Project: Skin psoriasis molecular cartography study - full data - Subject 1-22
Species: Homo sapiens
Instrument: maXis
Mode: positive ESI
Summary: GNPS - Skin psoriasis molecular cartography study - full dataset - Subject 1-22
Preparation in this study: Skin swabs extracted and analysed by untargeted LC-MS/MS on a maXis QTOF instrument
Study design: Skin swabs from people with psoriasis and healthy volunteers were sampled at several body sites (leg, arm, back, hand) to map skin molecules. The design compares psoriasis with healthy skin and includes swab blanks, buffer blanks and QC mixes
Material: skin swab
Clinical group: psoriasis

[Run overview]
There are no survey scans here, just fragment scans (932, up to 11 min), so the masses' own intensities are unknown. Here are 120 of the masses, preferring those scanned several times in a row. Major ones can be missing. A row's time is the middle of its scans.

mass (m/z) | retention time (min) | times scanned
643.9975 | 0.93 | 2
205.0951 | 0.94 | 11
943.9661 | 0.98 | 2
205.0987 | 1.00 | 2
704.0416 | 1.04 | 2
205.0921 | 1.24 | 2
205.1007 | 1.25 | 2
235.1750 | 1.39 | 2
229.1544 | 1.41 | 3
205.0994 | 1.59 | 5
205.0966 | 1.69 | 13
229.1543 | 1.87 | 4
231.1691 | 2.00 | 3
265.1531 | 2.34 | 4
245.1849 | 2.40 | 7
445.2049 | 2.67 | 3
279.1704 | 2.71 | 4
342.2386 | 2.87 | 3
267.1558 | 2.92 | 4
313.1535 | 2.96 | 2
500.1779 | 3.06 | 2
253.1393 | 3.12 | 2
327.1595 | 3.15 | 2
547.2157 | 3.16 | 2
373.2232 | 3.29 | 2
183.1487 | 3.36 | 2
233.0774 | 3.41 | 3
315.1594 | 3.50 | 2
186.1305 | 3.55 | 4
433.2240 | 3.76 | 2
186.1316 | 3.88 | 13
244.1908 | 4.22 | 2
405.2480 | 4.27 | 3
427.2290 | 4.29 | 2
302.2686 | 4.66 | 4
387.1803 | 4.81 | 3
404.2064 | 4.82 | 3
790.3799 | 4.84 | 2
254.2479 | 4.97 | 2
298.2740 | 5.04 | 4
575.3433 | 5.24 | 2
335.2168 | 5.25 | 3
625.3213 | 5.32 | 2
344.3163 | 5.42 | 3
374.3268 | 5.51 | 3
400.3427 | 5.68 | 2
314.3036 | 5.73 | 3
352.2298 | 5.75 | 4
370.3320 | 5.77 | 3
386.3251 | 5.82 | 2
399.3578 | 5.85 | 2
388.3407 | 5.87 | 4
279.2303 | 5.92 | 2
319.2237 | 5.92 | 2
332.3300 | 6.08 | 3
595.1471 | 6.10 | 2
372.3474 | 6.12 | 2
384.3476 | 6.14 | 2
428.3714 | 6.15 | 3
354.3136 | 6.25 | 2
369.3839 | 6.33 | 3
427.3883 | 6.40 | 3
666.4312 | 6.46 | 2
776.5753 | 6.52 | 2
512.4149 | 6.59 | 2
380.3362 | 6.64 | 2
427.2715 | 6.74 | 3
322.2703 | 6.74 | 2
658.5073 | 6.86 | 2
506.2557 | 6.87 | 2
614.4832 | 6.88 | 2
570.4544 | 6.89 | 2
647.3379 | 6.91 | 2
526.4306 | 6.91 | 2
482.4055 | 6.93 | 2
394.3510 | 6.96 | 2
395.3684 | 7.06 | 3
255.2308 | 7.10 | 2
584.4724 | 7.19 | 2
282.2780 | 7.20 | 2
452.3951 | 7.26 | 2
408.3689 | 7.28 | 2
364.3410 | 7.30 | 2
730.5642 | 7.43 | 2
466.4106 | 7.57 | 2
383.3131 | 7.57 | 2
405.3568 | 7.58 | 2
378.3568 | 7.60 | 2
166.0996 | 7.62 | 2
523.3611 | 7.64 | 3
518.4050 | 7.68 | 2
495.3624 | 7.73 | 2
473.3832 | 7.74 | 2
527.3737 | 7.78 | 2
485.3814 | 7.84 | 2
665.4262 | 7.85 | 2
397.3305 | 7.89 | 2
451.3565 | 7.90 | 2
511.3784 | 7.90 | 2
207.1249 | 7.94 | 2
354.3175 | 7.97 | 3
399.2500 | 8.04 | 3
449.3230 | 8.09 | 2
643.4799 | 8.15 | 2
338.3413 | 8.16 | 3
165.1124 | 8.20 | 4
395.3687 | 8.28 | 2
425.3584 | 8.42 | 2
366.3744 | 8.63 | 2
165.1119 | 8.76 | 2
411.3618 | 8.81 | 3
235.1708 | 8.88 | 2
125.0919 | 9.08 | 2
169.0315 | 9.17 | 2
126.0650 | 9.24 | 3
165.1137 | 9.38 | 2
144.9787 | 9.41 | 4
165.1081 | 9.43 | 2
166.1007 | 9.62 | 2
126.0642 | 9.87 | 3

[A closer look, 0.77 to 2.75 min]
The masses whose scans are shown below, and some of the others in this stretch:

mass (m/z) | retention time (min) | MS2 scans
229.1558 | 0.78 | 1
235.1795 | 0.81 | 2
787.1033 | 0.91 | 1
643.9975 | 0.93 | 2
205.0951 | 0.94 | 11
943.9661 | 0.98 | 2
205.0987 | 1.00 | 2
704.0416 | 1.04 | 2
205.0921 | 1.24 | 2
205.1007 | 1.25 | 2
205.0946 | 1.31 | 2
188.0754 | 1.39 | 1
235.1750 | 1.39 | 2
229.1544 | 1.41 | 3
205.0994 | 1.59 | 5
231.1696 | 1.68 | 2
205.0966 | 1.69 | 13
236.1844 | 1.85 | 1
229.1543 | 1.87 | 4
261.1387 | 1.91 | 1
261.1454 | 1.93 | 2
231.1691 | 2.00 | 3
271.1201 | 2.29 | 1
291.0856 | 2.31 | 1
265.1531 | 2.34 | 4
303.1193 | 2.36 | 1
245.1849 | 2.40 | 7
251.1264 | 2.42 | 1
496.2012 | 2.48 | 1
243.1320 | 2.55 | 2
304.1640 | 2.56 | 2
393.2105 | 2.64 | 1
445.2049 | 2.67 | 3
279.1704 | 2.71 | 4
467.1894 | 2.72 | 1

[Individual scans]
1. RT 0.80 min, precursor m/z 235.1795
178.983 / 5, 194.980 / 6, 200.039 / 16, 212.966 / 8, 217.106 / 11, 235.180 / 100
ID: Best ion formula, uncertain: C14H23N2O+. This scan alone may not settle the call.

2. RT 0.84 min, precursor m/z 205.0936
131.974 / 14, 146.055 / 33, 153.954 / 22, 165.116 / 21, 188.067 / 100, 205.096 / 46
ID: Best ion formula, uncertain: C6H13N4O4+.
Fragment ions:
  m/z 188.067 C6H10N3O4+ loss of NH3
  m/z 146.055 C4H8N3O3+ loss of C2H5NO

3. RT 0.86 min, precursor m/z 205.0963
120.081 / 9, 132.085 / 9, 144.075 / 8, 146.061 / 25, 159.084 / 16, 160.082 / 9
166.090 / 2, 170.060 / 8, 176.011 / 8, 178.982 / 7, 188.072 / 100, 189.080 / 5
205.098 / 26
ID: The ion is C11H13N2O2+. This scan alone may not settle the call.

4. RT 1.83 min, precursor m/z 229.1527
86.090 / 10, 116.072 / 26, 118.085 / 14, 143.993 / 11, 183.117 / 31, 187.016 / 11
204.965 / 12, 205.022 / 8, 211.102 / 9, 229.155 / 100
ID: Best ion formula, uncertain: C11H21N2O3+. This scan alone may not settle the call.

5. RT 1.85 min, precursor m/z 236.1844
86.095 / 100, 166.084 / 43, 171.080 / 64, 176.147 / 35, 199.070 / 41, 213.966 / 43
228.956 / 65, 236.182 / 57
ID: Best ion formula, uncertain: C14H23N2O+. What was isolated is the M+1 isotope of that ion.

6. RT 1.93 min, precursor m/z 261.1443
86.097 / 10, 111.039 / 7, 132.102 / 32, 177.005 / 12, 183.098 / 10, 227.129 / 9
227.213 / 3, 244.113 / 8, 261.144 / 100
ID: [M+H]+ of C11H20N2O5; a weak lead is gamma-Glutamylleucine, CC(C)CC(NC(=O)CCC(N)C(=O)O)C(=O)O or something close to it. Class: Carboxylic acids and derivatives.
Fragment ions:
  m/z 261.144 C11H21N2O5+ precursor
  m/z 183.098 C5H15N2O5+ loss of C6H6
  m/z 132.102 C6H14NO2+ loss of C5H7NO3
  m/z 86.097 C5H12N+ loss of C6H9NO5

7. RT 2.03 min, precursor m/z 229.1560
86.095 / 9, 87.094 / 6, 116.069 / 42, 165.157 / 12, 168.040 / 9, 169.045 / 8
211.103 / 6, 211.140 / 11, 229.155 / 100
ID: Best ion formula, uncertain: C11H21N2O3+. This scan alone may not settle the call.

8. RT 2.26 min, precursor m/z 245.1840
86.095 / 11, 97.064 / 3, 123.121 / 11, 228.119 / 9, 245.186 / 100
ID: Best ion formula, uncertain: C12H25N2O3+. This scan alone may not settle the call.

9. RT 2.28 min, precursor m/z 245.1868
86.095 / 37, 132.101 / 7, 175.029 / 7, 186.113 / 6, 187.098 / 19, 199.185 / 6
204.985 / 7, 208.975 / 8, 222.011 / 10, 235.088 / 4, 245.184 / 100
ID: Ion C12H25N2O3+, likely [M+H]+ of C12H24N2O3; structure open.

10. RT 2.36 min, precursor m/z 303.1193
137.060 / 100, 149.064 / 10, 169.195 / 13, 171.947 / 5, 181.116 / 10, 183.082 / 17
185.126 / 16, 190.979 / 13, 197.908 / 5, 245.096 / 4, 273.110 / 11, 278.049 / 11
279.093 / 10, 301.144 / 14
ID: Best ion formula, uncertain: C15H20NaO5+. This scan alone may not settle the call.
Fragment ions:
  m/z 273.110 C14H18NaO4+ loss of CH2O
  m/z 137.060 C8H9O2+ loss of C7H11NaO3

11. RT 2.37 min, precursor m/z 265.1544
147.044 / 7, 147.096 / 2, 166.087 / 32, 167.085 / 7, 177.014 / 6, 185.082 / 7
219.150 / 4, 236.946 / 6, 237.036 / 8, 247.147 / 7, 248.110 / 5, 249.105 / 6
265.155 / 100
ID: Ion C14H21N2O3+, likely [M+H]+ of C14H20N2O3; structure open.
Fragment ions:
  m/z 265.155 C14H21N2O3+ precursor
  m/z 219.150 C13H19N2O+ loss of CH2O2
  m/z 185.082 C12H11NO+•
  m/z 167.085 C13H11+
  m/z 166.087 C9H12NO2+ loss of C5H9NO
  m/z 147.044 C9H7O2+ loss of C5H14N2O

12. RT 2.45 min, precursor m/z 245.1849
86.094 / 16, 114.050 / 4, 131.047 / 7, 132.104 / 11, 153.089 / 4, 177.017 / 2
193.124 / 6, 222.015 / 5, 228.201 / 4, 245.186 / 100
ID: The ion is C12H25N2O3+. This scan alone may not settle the call.

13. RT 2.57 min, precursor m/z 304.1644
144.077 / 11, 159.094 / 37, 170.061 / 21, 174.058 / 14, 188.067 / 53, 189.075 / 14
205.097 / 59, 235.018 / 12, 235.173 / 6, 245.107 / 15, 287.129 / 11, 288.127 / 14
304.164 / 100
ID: [M+H]+ of C16H21N3O3; a weak lead is Val-trp, CC(C)C(N)C(=O)NC(Cc1c[nH]c2ccccc12)C(=O)O or something close to it.

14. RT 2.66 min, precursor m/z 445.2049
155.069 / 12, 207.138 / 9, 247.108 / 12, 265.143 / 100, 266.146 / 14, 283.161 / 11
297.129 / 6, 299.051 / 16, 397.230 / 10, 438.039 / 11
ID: Ion C21H33O10+, likely [M+H]+ of C21H32O10; structure open. This scan alone may not settle the call.
Candidates for C21H32O10 [M+H]+, with the chance of each:
  dihydrophaseic acid 4-O-glucoside, CC(C=CC1(O)C2(C)COC1(C)CC(OC1OC(CO)C(O)C(O)C1O)C2)=CC(=O)O 17%
  other 83%
Fragment ions:
  m/z 265.143 C15H21O4+ loss of C6H12O6
  m/z 207.138 C13H19O2+

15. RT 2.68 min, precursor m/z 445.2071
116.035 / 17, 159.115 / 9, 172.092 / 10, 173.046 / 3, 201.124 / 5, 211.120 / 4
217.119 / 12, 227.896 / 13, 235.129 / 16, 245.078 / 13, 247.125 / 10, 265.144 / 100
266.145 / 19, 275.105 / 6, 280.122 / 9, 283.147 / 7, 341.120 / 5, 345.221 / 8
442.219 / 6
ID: Likely dihydrophaseic acid 4-O-glucoside, CC(C=CC1(O)C2(C)COC1(C)CC(OC1OC(CO)C(O)C(O)C1O)C2)=CC(=O)O or a close isomer (C21H32O10, [M+H]+).
Fragment ions:
  m/z 341.120 C16H21O8+ loss of C5H12O2
  m/z 265.144 C15H21O4+ loss of C6H12O6
  m/z 159.115 C12H15+

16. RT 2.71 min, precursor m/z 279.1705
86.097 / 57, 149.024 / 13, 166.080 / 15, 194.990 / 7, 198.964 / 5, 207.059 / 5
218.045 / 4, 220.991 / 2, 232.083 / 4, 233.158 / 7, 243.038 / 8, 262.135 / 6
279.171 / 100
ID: Ion C15H23N2O3+, likely [M+H]+ of C15H22N2O3; structure open.
Fragment ions:
  m/z 279.171 C15H23N2O3+ precursor
  m/z 149.024 C8H5O3+ loss of C7H18N2
  m/z 86.097 C5H12N+ loss of C10H11NO3

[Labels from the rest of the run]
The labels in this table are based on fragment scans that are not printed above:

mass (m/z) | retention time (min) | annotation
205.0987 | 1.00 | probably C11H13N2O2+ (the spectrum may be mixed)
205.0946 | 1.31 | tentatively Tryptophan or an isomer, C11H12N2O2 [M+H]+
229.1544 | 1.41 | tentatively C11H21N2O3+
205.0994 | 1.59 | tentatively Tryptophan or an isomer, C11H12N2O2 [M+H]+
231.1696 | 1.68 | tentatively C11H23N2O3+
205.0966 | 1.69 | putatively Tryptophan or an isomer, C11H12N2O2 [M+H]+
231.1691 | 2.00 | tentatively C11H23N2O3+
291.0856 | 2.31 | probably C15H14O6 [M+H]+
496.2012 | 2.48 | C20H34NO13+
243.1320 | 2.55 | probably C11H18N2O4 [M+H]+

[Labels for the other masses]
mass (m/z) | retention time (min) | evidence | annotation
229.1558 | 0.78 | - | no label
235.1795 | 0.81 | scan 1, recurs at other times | tentatively C14H23N2O+ (perhaps background, or a peak's tail)
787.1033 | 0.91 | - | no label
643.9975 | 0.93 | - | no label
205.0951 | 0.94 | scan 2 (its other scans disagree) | tentatively C6H13N4O4+
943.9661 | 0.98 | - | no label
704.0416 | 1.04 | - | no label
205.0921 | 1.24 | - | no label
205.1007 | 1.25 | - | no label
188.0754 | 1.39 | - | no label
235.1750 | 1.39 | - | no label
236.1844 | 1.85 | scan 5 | perhaps an isotope peak of C14H23N2O+
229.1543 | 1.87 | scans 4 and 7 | tentatively C11H21N2O3+
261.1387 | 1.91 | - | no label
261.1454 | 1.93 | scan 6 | tentatively gamma-Glutamylleucine or an isomer, C11H20N2O5 [M+H]+
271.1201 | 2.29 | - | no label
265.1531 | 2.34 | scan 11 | probably C14H20N2O3 [M+H]+
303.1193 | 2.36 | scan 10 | tentatively C15H20NaO5+
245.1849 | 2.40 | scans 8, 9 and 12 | probably C12H24N2O3 [M+H]+
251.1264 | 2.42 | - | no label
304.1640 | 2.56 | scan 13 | tentatively Val-trp or an isomer, C16H21N3O3 [M+H]+
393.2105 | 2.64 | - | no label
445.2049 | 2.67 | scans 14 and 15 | likely dihydrophaseic acid 4-O-glucoside or an isomer, C21H32O10 [M+H]+
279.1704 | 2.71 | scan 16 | probably C15H22N2O3 [M+H]+
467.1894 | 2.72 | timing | probably [M+Na]+ of the molecule that gives 445.2049 (likely dihydrophaseic acid 4-O-glucoside or an isomer)

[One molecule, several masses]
- At 2.67 min, 2 masses probably come from one molecule, likely dihydrophaseic acid 4-O-glucoside or an isomer (C21H32O10): 445.2049 [M+H]+ and 467.1894 [M+Na]+.